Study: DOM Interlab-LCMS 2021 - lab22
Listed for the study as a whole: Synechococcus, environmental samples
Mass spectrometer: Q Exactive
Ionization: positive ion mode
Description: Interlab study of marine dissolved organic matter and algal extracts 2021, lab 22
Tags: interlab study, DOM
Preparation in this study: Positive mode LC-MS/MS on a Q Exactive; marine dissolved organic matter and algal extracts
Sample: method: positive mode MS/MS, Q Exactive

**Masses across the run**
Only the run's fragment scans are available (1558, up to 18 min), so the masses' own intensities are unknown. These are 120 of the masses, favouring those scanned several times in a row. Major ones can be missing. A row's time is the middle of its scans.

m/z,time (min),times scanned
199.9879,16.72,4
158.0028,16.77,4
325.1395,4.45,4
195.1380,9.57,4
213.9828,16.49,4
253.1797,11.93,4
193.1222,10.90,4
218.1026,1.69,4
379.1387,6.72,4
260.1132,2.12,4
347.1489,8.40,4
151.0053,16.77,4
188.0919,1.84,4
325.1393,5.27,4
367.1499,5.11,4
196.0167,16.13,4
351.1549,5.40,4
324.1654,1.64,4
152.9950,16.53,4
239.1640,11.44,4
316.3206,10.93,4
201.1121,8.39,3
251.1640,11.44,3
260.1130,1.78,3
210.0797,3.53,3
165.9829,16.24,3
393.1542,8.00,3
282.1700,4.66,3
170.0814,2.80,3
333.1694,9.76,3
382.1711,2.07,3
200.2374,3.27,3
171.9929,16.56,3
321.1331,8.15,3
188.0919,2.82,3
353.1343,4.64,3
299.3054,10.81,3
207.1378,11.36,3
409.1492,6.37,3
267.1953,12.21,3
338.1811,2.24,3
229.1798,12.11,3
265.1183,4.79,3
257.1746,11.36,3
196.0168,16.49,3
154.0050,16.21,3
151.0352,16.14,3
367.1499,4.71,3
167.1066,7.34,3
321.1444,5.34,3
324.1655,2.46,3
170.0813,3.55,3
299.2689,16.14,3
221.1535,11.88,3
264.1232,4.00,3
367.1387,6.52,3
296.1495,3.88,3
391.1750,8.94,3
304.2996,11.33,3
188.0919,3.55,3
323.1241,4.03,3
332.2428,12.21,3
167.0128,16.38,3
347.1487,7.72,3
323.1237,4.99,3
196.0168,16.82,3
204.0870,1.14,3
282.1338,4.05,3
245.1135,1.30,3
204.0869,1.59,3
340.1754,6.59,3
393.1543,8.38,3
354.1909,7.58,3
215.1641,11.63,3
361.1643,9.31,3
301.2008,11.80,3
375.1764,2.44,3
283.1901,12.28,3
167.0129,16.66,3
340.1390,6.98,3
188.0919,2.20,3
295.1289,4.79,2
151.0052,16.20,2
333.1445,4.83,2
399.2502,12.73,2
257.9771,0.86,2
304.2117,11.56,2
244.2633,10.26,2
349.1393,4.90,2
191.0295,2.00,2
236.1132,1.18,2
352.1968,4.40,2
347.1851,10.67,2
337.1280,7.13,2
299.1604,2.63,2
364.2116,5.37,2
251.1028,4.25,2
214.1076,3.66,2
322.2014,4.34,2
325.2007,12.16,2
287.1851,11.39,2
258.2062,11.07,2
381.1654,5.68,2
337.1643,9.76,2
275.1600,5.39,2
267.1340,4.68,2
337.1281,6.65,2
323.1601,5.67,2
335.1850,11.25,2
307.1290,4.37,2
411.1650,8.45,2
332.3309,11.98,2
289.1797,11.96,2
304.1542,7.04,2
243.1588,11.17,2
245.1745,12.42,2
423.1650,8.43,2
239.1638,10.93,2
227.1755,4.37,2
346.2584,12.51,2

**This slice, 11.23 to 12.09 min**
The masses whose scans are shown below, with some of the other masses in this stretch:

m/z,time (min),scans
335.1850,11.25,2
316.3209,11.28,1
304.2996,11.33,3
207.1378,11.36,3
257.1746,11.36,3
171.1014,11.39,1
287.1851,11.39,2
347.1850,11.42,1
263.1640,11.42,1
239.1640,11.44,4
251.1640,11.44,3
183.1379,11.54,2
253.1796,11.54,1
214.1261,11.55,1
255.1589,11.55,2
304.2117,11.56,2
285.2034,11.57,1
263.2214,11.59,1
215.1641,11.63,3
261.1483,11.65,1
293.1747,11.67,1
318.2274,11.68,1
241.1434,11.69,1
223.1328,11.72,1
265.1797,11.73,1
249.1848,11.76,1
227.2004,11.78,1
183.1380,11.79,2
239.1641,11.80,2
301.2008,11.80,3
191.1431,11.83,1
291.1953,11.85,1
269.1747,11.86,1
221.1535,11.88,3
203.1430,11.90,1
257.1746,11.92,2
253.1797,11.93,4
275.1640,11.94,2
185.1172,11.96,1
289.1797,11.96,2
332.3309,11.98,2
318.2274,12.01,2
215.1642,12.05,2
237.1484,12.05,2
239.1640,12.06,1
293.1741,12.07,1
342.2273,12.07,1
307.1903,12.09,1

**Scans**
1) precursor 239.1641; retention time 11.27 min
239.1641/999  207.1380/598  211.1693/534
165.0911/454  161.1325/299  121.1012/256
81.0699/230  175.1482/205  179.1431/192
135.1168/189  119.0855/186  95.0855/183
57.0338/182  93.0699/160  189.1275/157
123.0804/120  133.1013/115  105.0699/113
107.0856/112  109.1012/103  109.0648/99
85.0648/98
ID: The ion is C14H23O3+.
Peaks: m/z 239.1641 C14H23O3+ (precursor) | m/z 211.1693 C13H23O2+ (CO lost) | m/z 207.1380 C13H19O2+ (CH4O lost) | m/z 189.1275 C13H17O+ | m/z 179.1431 C12H19O+ (C2H4O2 lost) | m/z 175.1482 C13H19+ (CH2O2 + H2O lost) | m/z 165.0911 C10H13O2+ (C4H10O lost) | m/z 161.1325 C12H17+ (C2H6O3 lost) | m/z 135.1168 C10H15+ | m/z 133.1013 C10H13+ | m/z 123.0804 C8H11O+ | m/z 121.1012 C9H13+ | m/z 119.0855 C9H11+ | m/z 109.1012 C8H13+ | m/z 109.0648 C7H9O+ | m/z 107.0856 C8H11+ | m/z 105.0699 C8H9+ | m/z 95.0855 C7H11+ | m/z 93.0699 C7H9+ | m/z 85.0648 C5H9O+ | m/z 81.0699 C6H9+ | m/z 57.0338 C3H5O+

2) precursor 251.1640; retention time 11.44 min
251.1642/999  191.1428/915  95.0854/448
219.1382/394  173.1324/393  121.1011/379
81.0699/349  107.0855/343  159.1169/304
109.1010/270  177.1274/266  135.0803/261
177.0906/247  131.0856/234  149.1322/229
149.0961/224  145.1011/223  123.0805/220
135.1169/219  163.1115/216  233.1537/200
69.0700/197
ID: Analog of Methyl jasmonate (CCC=CCC1C(=O)CCC1CC(=O)OC); mass difference +26.0157, +C2H2. 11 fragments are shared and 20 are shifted. Likely C15H22O3, observed as [M+H]+. The link is tentative.
Peaks: m/z 251.1642 C15H23O3+ (precursor) | m/z 233.1537 C15H21O2+ (H2O lost) | m/z 219.1382 C14H19O2+ (CH4O lost) | m/z 191.1428 C13H19O+ (C2H4O2 lost) | m/z 177.1274 C12H17O+ (C3H6O2 lost) | m/z 177.0906 C11H13O2+ (C4H10O lost) | m/z 173.1324 C13H17+ (C2H6O3 lost) | m/z 159.1169 C12H15+ (C3H8O3 lost) | m/z 149.1322 C11H17+ | m/z 149.0961 C10H13O+ | m/z 145.1011 C11H13+ | m/z 135.1169 C10H15+ | m/z 135.0803 C9H11O+ | m/z 131.0856 C10H11+ | m/z 123.0805 C8H11O+ | m/z 121.1011 C9H13+ | m/z 109.1010 C8H13+ | m/z 107.0855 C8H11+ | m/z 95.0854 C7H11+ | m/z 81.0699 C6H9+ | m/z 69.0700 C5H9+

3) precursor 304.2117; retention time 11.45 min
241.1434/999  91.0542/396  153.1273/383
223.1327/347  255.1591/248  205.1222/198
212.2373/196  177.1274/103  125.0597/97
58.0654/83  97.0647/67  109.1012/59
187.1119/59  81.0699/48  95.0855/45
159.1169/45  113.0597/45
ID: The ion is C15H30NO5+.
Peaks: m/z 255.1591 C14H23O4+ | m/z 241.1434 C13H21O4+ | m/z 223.1327 C13H19O3+ | m/z 205.1222 C13H17O2+ | m/z 187.1119 C13H15O+ | m/z 177.1274 C12H17O+ | m/z 159.1169 C12H15+ | m/z 153.1273 C10H17O+ | m/z 125.0597 C7H9O2+ | m/z 113.0597 C6H9O2+ | m/z 109.1012 C8H13+ | m/z 97.0647 C6H9O+ | m/z 95.0855 C7H11+ | m/z 91.0542 C7H7+ | m/z 81.0699 C6H9+

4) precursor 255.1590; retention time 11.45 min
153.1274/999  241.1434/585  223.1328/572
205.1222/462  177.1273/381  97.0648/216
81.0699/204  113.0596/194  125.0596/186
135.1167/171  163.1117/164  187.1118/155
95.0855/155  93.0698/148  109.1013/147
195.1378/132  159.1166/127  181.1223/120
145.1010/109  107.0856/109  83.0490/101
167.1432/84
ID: The ion is C14H23O4+.
Peaks: m/z 241.1434 C13H21O4+ (CH2 lost) | m/z 223.1328 C13H19O3+ (CH4O lost) | m/z 205.1222 C13H17O2+ | m/z 195.1378 C12H19O2+ (C2H4O2 lost) | m/z 187.1118 C13H15O+ | m/z 181.1223 C11H17O2+ (C3H6O2 lost) | m/z 177.1273 C12H17O+ (C2H6O3 lost) | m/z 167.1432 C11H19O+ (C3H4O3 lost) | m/z 163.1117 C11H15O+ (C3H8O3 lost) | m/z 159.1166 C12H15+ | m/z 153.1274 C10H17O+ | m/z 145.1010 C11H13+ | m/z 135.1167 C10H15+ | m/z 125.0596 C7H9O2+ | m/z 113.0596 C6H9O2+ | m/z 109.1013 C8H13+ | m/z 107.0856 C8H11+ | m/z 97.0648 C6H9O+ | m/z 95.0855 C7H11+ | m/z 93.0698 C7H9+ | m/z 83.0490 C5H7O+ | m/z 81.0699 C6H9+

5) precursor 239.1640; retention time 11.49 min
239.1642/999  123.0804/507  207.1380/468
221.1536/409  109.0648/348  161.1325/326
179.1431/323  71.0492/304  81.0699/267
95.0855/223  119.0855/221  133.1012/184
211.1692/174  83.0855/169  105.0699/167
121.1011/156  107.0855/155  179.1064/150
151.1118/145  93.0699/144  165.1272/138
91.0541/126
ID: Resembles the [M+H]+ spectrum of Methyl jasmonate (CCC=CCC1C(=O)CCC1CC(=O)OC, m/z 225.1485); the precursor differs by +CH2. 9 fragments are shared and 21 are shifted. Likely C14H22O3, observed as [M+H]+. The scaffold is a hypothesis.
Peaks: m/z 239.1642 C14H23O3+ (precursor) | m/z 221.1536 C14H21O2+ (H2O lost) | m/z 207.1380 C13H19O2+ (CH4O lost) | m/z 179.1431 C12H19O+ (C2H4O2 lost) | m/z 179.1064 C11H15O2+ (C3H8O lost) | m/z 165.1272 C11H17O+ (C3H6O2 lost) | m/z 161.1325 C12H17+ (C2H6O3 lost) | m/z 151.1118 C10H15O+ (C4H8O2 lost) | m/z 133.1012 C10H13+ | m/z 123.0804 C8H11O+ | m/z 121.1011 C9H13+ | m/z 119.0855 C9H11+ | m/z 109.0648 C7H9O+ | m/z 107.0855 C8H11+ | m/z 105.0699 C8H9+ | m/z 95.0855 C7H11+ | m/z 93.0699 C7H9+ | m/z 91.0541 C7H7+ | m/z 83.0855 C6H11+ | m/z 81.0699 C6H9+ | m/z 71.0492 C4H7O+

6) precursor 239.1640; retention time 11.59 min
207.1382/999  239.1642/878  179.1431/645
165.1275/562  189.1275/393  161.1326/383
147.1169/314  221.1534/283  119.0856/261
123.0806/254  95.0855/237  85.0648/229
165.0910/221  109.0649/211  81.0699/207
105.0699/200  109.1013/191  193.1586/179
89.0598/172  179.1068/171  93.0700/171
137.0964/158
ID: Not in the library, but it fragments like Methyl jasmonate (CCC=CCC1C(=O)CCC1CC(=O)OC) offset by +14.0157 = +CH2. 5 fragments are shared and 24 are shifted. Likely C14H22O3, observed as [M+H]+. Suggests one more CH2 (methylated form or homolog). Treat the relationship as a lead only.
Peaks: m/z 239.1642 C14H23O3+ (precursor) | m/z 221.1534 C14H21O2+ (H2O lost) | m/z 207.1382 C13H19O2+ (CH4O lost) | m/z 189.1275 C13H17O+ | m/z 179.1431 C12H19O+ (C2H4O2 lost) | m/z 179.1068 C11H15O2+ (C3H8O lost) | m/z 165.1275 C11H17O+ (C3H6O2 lost) | m/z 165.0910 C10H13O2+ (C4H10O lost) | m/z 161.1326 C12H17+ (C2H6O3 lost) | m/z 147.1169 C11H15+ (C3H8O3 lost) | m/z 137.0964 C9H13O+ | m/z 123.0806 C8H11O+ | m/z 119.0856 C9H11+ | m/z 109.1013 C8H13+ | m/z 109.0649 C7H9O+ | m/z 105.0699 C8H9+ | m/z 95.0855 C7H11+ | m/z 93.0700 C7H9+ | m/z 85.0648 C5H9O+ | m/z 81.0699 C6H9+

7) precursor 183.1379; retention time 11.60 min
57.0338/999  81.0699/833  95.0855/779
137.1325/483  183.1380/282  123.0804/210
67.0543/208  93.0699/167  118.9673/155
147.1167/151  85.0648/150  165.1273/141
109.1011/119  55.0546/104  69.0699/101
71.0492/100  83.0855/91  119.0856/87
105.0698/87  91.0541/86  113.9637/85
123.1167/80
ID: The ion is C11H19O2+.
Peaks: m/z 183.1380 C11H19O2+ (precursor) | m/z 165.1273 C11H17O+ (H2O lost) | m/z 147.1167 C11H15+ (2 H2O lost) | m/z 137.1325 C10H17+ (CH2O2 lost) | m/z 123.1167 C9H15+ (C2H4O2 lost) | m/z 123.0804 C8H11O+ (C3H8O lost) | m/z 119.0856 C9H11+ | m/z 109.1011 C8H13+ (C3H6O2 lost) | m/z 105.0698 C8H9+ | m/z 95.0855 C7H11+ (C4H8O2 lost) | m/z 93.0699 C7H9+ (C4H10O2 lost) | m/z 91.0541 C7H7+ | m/z 85.0648 C5H9O+ (C6H10O lost) | m/z 83.0855 C6H11+ | m/z 81.0699 C6H9+ | m/z 71.0492 C4H7O+ | m/z 69.0699 C5H9+ | m/z 67.0543 C5H7+ | m/z 57.0338 C3H5O+ | m/z 55.0546 C4H7+

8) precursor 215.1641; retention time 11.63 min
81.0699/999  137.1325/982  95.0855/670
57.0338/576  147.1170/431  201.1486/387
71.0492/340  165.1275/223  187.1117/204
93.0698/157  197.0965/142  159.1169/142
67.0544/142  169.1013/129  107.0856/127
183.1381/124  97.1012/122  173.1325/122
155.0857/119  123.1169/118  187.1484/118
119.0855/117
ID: Ion C12H23O3+, likely [M+H]+ of C12H22O3; structure open.
Peaks: m/z 201.1486 C11H21O3+ (CH2 lost) | m/z 183.1381 C11H19O2+ (CH4O lost) | m/z 165.1275 C11H17O+ | m/z 147.1170 C11H15+ | m/z 137.1325 C10H17+ (C2H6O3 lost) | m/z 123.1169 C9H15+ (C3H8O3 lost) | m/z 119.0855 C9H11+ | m/z 107.0856 C8H11+ | m/z 97.1012 C7H13+ | m/z 95.0855 C7H11+ | m/z 93.0698 C7H9+ | m/z 81.0699 C6H9+ | m/z 71.0492 C4H7O+ | m/z 67.0544 C5H7+ | m/z 57.0338 C3H5O+

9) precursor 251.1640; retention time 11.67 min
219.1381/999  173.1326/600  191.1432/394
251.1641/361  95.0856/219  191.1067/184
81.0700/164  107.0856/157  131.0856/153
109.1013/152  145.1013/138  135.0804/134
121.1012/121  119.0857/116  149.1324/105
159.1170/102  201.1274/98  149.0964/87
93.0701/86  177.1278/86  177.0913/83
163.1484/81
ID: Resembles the [M+H]+ spectrum of Methyl jasmonate (CCC=CCC1C(=O)CCC1CC(=O)OC, m/z 225.1485); the precursor differs by +C2H2. (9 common, 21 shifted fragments) Ion C15H23O3+, neutral C15H22O3. Probably C2H2 more (two carbons and a double bond); the site is not known. Treat the relationship as a lead only.
Peaks: m/z 251.1641 C15H23O3+ (precursor) | m/z 219.1381 C14H19O2+ (CH4O lost) | m/z 201.1274 C14H17O+ | m/z 191.1432 C13H19O+ (C2H4O2 lost) | m/z 191.1067 C12H15O2+ (C3H8O lost) | m/z 177.1278 C12H17O+ (C3H6O2 lost) | m/z 177.0913 C11H13O2+ (C4H10O lost) | m/z 173.1326 C13H17+ (C2H6O3 lost) | m/z 159.1170 C12H15+ (C3H8O3 lost) | m/z 149.1324 C11H17+ | m/z 149.0964 C10H13O+ | m/z 145.1013 C11H13+ | m/z 135.0804 C9H11O+ | m/z 131.0856 C10H11+ | m/z 121.1012 C9H13+ | m/z 119.0857 C9H11+ | m/z 109.1013 C8H13+ | m/z 107.0856 C8H11+ | m/z 95.0856 C7H11+ | m/z 93.0701 C7H9+ | m/z 81.0700 C6H9+

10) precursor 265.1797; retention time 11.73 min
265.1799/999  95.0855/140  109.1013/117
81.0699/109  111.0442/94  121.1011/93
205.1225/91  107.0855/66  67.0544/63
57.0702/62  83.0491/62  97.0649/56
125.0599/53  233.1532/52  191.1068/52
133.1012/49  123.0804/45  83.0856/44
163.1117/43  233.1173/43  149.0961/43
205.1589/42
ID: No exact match. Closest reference: Walleminone, C=C1CC(O)C(O)C(C)C(=O)CC2C1CC2(C)C ([M+H]+ 253.1798), shifted by +12.0000 (+C). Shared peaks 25, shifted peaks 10. Likely C16H24O3, observed as [M+H]+. Treat the relationship as a lead only.
Peaks: m/z 265.1799 C16H25O3+ (precursor) | m/z 191.1068 C12H15O2+ (C4H10O lost) | m/z 163.1117 C11H15O+ | m/z 149.0961 C10H13O+ | m/z 133.1012 C10H13+ | m/z 125.0599 C7H9O2+ | m/z 123.0804 C8H11O+ | m/z 121.1011 C9H13+ | m/z 111.0442 C6H7O2+ | m/z 109.1013 C8H13+ | m/z 107.0855 C8H11+ | m/z 97.0649 C6H9O+ | m/z 95.0855 C7H11+ | m/z 83.0856 C6H11+ | m/z 83.0491 C5H7O+ | m/z 81.0699 C6H9+ | m/z 67.0544 C5H7+ | m/z 57.0702 C4H9+

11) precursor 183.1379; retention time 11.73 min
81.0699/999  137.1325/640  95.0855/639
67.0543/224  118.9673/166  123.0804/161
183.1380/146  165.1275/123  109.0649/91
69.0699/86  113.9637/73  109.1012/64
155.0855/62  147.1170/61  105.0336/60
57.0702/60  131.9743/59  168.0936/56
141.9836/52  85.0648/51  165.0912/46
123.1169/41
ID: Ion C11H19O2+, likely [M+H]+ of C11H18O2; structure open.
Peaks: m/z 183.1380 C11H19O2+ (precursor) | m/z 165.1275 C11H17O+ (H2O lost) | m/z 147.1170 C11H15+ (2 H2O lost) | m/z 137.1325 C10H17+ (CH2O2 lost) | m/z 123.1169 C9H15+ (C2H4O2 lost) | m/z 123.0804 C8H11O+ (C3H8O lost) | m/z 109.1012 C8H13+ (C3H6O2 lost) | m/z 109.0649 C7H9O+ (C4H10O lost) | m/z 95.0855 C7H11+ (C4H8O2 lost) | m/z 85.0648 C5H9O+ (C6H10O lost) | m/z 81.0699 C6H9+ | m/z 69.0699 C5H9+ | m/z 67.0543 C5H7+ | m/z 57.0702 C4H9+

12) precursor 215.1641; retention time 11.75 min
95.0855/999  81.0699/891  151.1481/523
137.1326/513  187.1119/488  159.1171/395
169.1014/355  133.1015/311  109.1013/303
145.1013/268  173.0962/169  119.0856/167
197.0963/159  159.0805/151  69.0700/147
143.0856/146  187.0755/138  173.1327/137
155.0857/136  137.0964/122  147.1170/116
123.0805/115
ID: The ion is C12H23O3+.
Peaks: m/z 151.1481 C11H19+ (CH2O2 + H2O lost) | m/z 147.1170 C11H15+ | m/z 145.1013 C11H13+ | m/z 137.1326 C10H17+ (C2H6O3 lost) | m/z 137.0964 C9H13O+ | m/z 133.1015 C10H13+ | m/z 119.0856 C9H11+ | m/z 109.1013 C8H13+ | m/z 95.0855 C7H11+ | m/z 81.0699 C6H9+ | m/z 69.0700 C5H9+

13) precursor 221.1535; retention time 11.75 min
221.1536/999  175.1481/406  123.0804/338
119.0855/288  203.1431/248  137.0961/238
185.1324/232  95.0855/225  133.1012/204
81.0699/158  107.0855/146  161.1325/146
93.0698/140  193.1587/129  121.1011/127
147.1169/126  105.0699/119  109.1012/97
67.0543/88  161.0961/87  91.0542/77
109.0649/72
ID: The ion is C14H21O2+.
Peaks: m/z 221.1536 C14H21O2+ (precursor) | m/z 203.1431 C14H19O+ (H2O lost) | m/z 193.1587 C13H21O+ (CO lost) | m/z 185.1324 C14H17+ (2 H2O lost) | m/z 175.1481 C13H19+ (CH2O2 lost) | m/z 161.1325 C12H17+ (C2H4O2 lost) | m/z 161.0961 C11H13O+ (C3H8O lost) | m/z 147.1169 C11H15+ (C3H6O2 lost) | m/z 137.0961 C9H13O+ (C5H8O lost) | m/z 133.1012 C10H13+ (C4H8O2 lost) | m/z 123.0804 C8H11O+ (C6H10O lost) | m/z 121.1011 C9H13+ | m/z 119.0855 C9H11+ | m/z 109.1012 C8H13+ | m/z 109.0649 C7H9O+ | m/z 107.0855 C8H11+ | m/z 105.0699 C8H9+ | m/z 95.0855 C7H11+ | m/z 93.0698 C7H9+ | m/z 91.0542 C7H7+ | m/z 81.0699 C6H9+ | m/z 67.0543 C5H7+

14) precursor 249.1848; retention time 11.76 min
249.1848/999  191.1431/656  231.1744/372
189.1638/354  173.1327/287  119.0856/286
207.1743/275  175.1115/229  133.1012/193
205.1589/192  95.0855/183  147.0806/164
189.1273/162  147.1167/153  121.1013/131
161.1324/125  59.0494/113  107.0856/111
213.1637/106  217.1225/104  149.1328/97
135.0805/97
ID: The ion is C16H25O2+.
Peaks: m/z 249.1848 C16H25O2+ (precursor) | m/z 231.1744 C16H23O+ (H2O lost) | m/z 213.1637 C16H21+ (2 H2O lost) | m/z 207.1743 C14H23O+ (C2H2O lost) | m/z 205.1589 C14H21O+ (C2H4O lost) | m/z 191.1431 C13H19O+ (C3H6O lost) | m/z 189.1638 C14H21+ (C2H4O2 lost) | m/z 189.1273 C13H17O+ (C3H8O lost) | m/z 175.1115 C12H15O+ (C4H10O lost) | m/z 173.1327 C13H17+ (C3H8O2 lost) | m/z 161.1324 C12H17+ (C4H8O2 lost) | m/z 149.1328 C11H17+ | m/z 147.1167 C11H15+ | m/z 147.0806 C10H11O+ | m/z 135.0805 C9H11O+ | m/z 133.1012 C10H13+ | m/z 121.1013 C9H13+ | m/z 119.0856 C9H11+ | m/z 107.0856 C8H11+ | m/z 95.0855 C7H11+ | m/z 59.0494 C3H7O+

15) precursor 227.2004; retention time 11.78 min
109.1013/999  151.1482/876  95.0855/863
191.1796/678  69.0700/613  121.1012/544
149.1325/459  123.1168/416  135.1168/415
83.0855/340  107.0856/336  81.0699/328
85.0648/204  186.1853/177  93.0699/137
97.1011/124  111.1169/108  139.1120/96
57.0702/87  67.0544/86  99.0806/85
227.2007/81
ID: Ion C14H27O2+, likely [M+H]+ of C14H26O2; structure open.
Peaks: m/z 227.2007 C14H27O2+ (precursor) | m/z 191.1796 C14H23+ (2 H2O lost) | m/z 151.1482 C11H19+ (C3H8O2 lost) | m/z 149.1325 C11H17+ | m/z 139.1120 C9H15O+ (C5H12O lost) | m/z 123.1168 C9H15+ | m/z 121.1012 C9H13+ | m/z 111.1169 C8H15+ | m/z 109.1013 C8H13+ | m/z 107.0856 C8H11+ | m/z 99.0806 C6H11O+ | m/z 97.1011 C7H13+ | m/z 95.0855 C7H11+ | m/z 93.0699 C7H9+ | m/z 85.0648 C5H9O+ | m/z 83.0855 C6H11+ | m/z 81.0699 C6H9+ | m/z 69.0700 C5H9+ | m/z 67.0544 C5H7+ | m/z 57.0702 C4H9+

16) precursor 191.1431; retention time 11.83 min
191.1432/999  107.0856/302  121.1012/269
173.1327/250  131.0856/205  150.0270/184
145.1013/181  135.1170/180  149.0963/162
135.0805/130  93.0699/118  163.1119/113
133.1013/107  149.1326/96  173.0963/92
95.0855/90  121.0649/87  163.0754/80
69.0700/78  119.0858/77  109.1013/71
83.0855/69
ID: The ion is C13H19O+.
Peaks: m/z 191.1432 C13H19O+ (precursor) | m/z 173.1327 C13H17+ (H2O lost) | m/z 163.1119 C11H15O+ (C2H4 lost) | m/z 149.1326 C11H17+ (C2H2O lost) | m/z 149.0963 C10H13O+ (C3H6 lost) | m/z 145.1013 C11H13+ (C2H6O lost) | m/z 135.1170 C10H15+ (C3H4O lost) | m/z 135.0805 C9H11O+ (C4H8 lost) | m/z 133.1013 C10H13+ (C3H6O lost) | m/z 131.0856 C10H11+ (C3H8O lost) | m/z 121.1012 C9H13+ (C4H6O lost) | m/z 121.0649 C8H9O+ (C5H10 lost) | m/z 119.0858 C9H11+ (C4H8O lost) | m/z 109.1013 C8H13+ (C5H6O lost) | m/z 107.0856 C8H11+ (C5H8O lost) | m/z 95.0855 C7H11+ (C6H8O lost) | m/z 93.0699 C7H9+ (C6H10O lost) | m/z 83.0855 C6H11+ | m/z 69.0700 C5H9+

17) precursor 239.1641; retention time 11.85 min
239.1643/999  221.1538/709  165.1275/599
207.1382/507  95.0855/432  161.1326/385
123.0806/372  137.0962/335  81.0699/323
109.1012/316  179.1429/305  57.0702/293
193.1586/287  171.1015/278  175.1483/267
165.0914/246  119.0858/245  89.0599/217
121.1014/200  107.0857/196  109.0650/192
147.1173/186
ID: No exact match. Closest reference: Methyl jasmonate, CCC=CCC1C(=O)CCC1CC(=O)OC ([M+H]+ 225.1485), shifted by +14.0157 (+CH2). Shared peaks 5, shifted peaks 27. That gives C14H22O3 ([M+H]+). The scaffold is a hypothesis.
Peaks: m/z 239.1643 C14H23O3+ (precursor) | m/z 221.1538 C14H21O2+ (H2O lost) | m/z 207.1382 C13H19O2+ (CH4O lost) | m/z 179.1429 C12H19O+ (C2H4O2 lost) | m/z 175.1483 C13H19+ (CH2O2 + H2O lost) | m/z 165.1275 C11H17O+ (C3H6O2 lost) | m/z 165.0914 C10H13O2+ (C4H10O lost) | m/z 161.1326 C12H17+ (C2H6O3 lost) | m/z 147.1173 C11H15+ (C3H8O3 lost) | m/z 137.0962 C9H13O+ | m/z 123.0806 C8H11O+ | m/z 121.1014 C9H13+ | m/z 119.0858 C9H11+ | m/z 109.1012 C8H13+ | m/z 109.0650 C7H9O+ | m/z 107.0857 C8H11+ | m/z 95.0855 C7H11+ | m/z 81.0699 C6H9+ | m/z 57.0702 C4H9+

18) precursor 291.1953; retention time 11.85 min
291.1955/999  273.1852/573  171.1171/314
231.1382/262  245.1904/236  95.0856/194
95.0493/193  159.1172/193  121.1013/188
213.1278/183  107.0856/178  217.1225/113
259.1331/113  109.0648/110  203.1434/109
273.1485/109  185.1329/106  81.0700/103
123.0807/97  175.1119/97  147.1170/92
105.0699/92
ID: The ion is C18H27O3+.
Peaks: m/z 291.1955 C18H27O3+ (precursor) | m/z 273.1852 C18H25O2+ (H2O lost) | m/z 245.1904 C17H25O+ (CH2O2 lost) | m/z 231.1382 C15H19O2+ (C3H8O lost) | m/z 217.1225 C14H17O2+ (C4H10O lost) | m/z 213.1278 C15H17O+ | m/z 203.1434 C14H19O+ (C4H8O2 lost) | m/z 185.1329 C14H17+ | m/z 175.1119 C12H15O+ | m/z 171.1171 C13H15+ | m/z 159.1172 C12H15+ | m/z 147.1170 C11H15+ | m/z 123.0807 C8H11O+ | m/z 121.1013 C9H13+ | m/z 109.0648 C7H9O+ | m/z 107.0856 C8H11+ | m/z 105.0699 C8H9+ | m/z 95.0856 C7H11+ | m/z 95.0493 C6H7O+ | m/z 81.0700 C6H9+

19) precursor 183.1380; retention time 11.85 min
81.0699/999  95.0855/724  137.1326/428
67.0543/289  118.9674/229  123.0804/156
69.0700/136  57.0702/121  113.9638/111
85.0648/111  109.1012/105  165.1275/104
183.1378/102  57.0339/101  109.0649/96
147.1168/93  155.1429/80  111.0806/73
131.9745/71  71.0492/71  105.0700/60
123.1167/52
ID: Ion C11H19O2+, likely [M+H]+ of C11H18O2; structure open.
Peaks: m/z 183.1378 C11H19O2+ (precursor) | m/z 165.1275 C11H17O+ (H2O lost) | m/z 155.1429 C10H19O+ (CO lost) | m/z 147.1168 C11H15+ (2 H2O lost) | m/z 137.1326 C10H17+ (CH2O2 lost) | m/z 123.1167 C9H15+ (C2H4O2 lost) | m/z 123.0804 C8H11O+ (C3H8O lost) | m/z 111.0806 C7H11O+ (C4H8O lost) | m/z 109.1012 C8H13+ (C3H6O2 lost) | m/z 109.0649 C7H9O+ (C4H10O lost) | m/z 105.0700 C8H9+ | m/z 95.0855 C7H11+ (C4H8O2 lost) | m/z 85.0648 C5H9O+ (C6H10O lost) | m/z 81.0699 C6H9+ | m/z 71.0492 C4H7O+ | m/z 69.0700 C5H9+ | m/z 67.0543 C5H7+ | m/z 57.0702 C4H9+ | m/z 57.0339 C3H5O+

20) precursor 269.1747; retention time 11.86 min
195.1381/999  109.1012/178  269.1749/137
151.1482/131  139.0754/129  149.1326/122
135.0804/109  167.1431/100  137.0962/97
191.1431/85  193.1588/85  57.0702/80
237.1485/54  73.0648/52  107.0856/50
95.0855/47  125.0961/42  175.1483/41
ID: The ion is C15H25O4+. Possibly formed in the source.
Peaks: m/z 269.1749 C15H25O4+ (precursor) | m/z 237.1485 C14H21O3+ (CH4O lost) | m/z 195.1381 C12H19O2+ (C3H6O2 lost) | m/z 193.1588 C13H21O+ (C2H4O3 lost) | m/z 191.1431 C13H19O+ (C2H6O3 lost) | m/z 175.1483 C13H19+ (C2H6O4 lost) | m/z 167.1431 C11H19O+ | m/z 151.1482 C11H19+ | m/z 149.1326 C11H17+ | m/z 139.0754 C8H11O2+ | m/z 137.0962 C9H13O+ | m/z 135.0804 C9H11O+ | m/z 125.0961 C8H13O+ | m/z 109.1012 C8H13+ | m/z 107.0856 C8H11+ | m/z 95.0855 C7H11+ | m/z 73.0648 C4H9O+ | m/z 57.0702 C4H9+

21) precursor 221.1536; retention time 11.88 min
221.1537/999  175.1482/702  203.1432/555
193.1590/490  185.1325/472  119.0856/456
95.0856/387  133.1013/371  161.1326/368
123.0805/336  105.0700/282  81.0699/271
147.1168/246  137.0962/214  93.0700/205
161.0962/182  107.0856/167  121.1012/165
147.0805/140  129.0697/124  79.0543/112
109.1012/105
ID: Comes out with scan 17, and together they fit one molecule, C14H22O3, as [M+H]+ there and [M+H-H2O]+ here. The ion is then C14H21O2+.
Peaks: m/z 221.1537 C14H21O2+ (precursor) | m/z 203.1432 C14H19O+ (H2O lost) | m/z 193.1590 C13H21O+ (CO lost) | m/z 185.1325 C14H17+ (2 H2O lost) | m/z 175.1482 C13H19+ (CH2O2 lost) | m/z 161.1326 C12H17+ (C2H4O2 lost) | m/z 161.0962 C11H13O+ (C3H8O lost) | m/z 147.1168 C11H15+ (C3H6O2 lost) | m/z 147.0805 C10H11O+ (C4H10O lost) | m/z 137.0962 C9H13O+ (C5H8O lost) | m/z 133.1013 C10H13+ (C4H8O2 lost) | m/z 123.0805 C8H11O+ (C6H10O lost) | m/z 121.1012 C9H13+ | m/z 119.0856 C9H11+ | m/z 109.1012 C8H13+ | m/z 107.0856 C8H11+ | m/z 105.0700 C8H9+ | m/z 95.0856 C7H11+ | m/z 93.0700 C7H9+ | m/z 81.0699 C6H9+ | m/z 79.0543 C6H7+

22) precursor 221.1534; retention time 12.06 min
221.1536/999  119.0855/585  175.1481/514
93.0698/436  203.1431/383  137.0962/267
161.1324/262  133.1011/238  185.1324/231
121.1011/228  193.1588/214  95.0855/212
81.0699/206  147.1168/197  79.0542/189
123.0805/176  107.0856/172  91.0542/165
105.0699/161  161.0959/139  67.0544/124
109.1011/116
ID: This mass peaks at the same time as that of scan 17, and together they fit one molecule, C14H22O3, as [M+H]+ there and [M+H-H2O]+ here. That would make the ion C14H21O2+.
Peaks: m/z 221.1536 C14H21O2+ (precursor) | m/z 203.1431 C14H19O+ (H2O lost) | m/z 193.1588 C13H21O+ (CO lost) | m/z 185.1324 C14H17+ (2 H2O lost) | m/z 175.1481 C13H19+ (CH2O2 lost) | m/z 161.1324 C12H17+ (C2H4O2 lost) | m/z 161.0959 C11H13O+ (C3H8O lost) | m/z 147.1168 C11H15+ (C3H6O2 lost) | m/z 137.0962 C9H13O+ (C5H8O lost) | m/z 133.1011 C10H13+ (C4H8O2 lost) | m/z 123.0805 C8H11O+ (C6H10O lost) | m/z 121.1011 C9H13+ | m/z 119.0855 C9H11+ | m/z 109.1011 C8H13+ | m/z 107.0856 C8H11+ | m/z 105.0699 C8H9+ | m/z 95.0855 C7H11+ | m/z 93.0698 C7H9+ | m/z 91.0542 C7H7+ | m/z 81.0699 C6H9+ | m/z 79.0542 C6H7+ | m/z 67.0544 C5H7+

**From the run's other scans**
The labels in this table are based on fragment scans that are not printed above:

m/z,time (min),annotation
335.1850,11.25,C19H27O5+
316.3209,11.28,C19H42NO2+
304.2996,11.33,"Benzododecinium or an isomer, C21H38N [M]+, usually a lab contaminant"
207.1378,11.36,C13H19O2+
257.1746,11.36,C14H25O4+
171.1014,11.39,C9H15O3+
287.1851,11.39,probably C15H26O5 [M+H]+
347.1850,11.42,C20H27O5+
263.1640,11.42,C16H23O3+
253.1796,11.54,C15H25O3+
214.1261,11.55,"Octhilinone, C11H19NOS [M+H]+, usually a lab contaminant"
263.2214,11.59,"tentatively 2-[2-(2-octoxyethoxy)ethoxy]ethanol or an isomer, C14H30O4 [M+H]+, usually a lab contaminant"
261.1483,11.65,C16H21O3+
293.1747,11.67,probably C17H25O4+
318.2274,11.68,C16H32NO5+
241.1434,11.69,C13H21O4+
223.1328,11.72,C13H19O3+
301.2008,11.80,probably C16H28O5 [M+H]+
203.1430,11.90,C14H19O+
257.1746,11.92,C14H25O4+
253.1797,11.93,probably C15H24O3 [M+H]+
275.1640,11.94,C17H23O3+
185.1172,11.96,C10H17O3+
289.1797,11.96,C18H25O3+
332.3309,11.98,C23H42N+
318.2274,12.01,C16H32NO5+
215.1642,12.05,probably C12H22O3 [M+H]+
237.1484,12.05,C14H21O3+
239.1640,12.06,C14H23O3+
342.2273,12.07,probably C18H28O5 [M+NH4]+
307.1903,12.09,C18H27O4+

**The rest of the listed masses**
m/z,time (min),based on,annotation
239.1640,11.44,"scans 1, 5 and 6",probably C14H22O3 [M+H]+
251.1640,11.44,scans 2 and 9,probably C15H22O3 [M+H]+
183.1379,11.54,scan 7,C11H19O2+
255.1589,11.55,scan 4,C14H23O4+
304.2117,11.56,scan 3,C15H30NO5+
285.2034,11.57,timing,"probably [M+Na]+ of the molecule that gives 263.2214 (tentatively 2-[2-(2-octoxyethoxy)ethoxy]ethanol or an isomer), usually a lab contaminant"
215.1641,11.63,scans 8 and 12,probably C12H22O3 [M+H]+
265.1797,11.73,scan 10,probably C16H24O3 [M+H]+
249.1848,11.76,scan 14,C16H25O2+
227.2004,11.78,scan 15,probably C14H26O2 [M+H]+
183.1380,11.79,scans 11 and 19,probably C11H18O2 [M+H]+
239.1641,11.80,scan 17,probably C14H22O3 [M+H]+
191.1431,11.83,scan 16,C13H19O+
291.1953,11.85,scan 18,C18H27O3+
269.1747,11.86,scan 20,C15H25O4+
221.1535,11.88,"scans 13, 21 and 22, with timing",probably [M+H-H2O]+ of the molecule that gives 239.1641 (C14H22O3)
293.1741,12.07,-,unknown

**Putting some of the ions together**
- At 11.59 min, 2 masses probably come from one molecule, tentatively 2-[2-(2-octoxyethoxy)ethoxy]ethanol or an isomer (C14H30O4), usually a lab contaminant: 263.2214 [M+H]+ and 285.2034 [M+Na]+.
- At 11.80 min, 2 masses probably come from one molecule, C14H22O3: 239.1641 [M+H]+ and 221.1535 [M+H-H2O]+.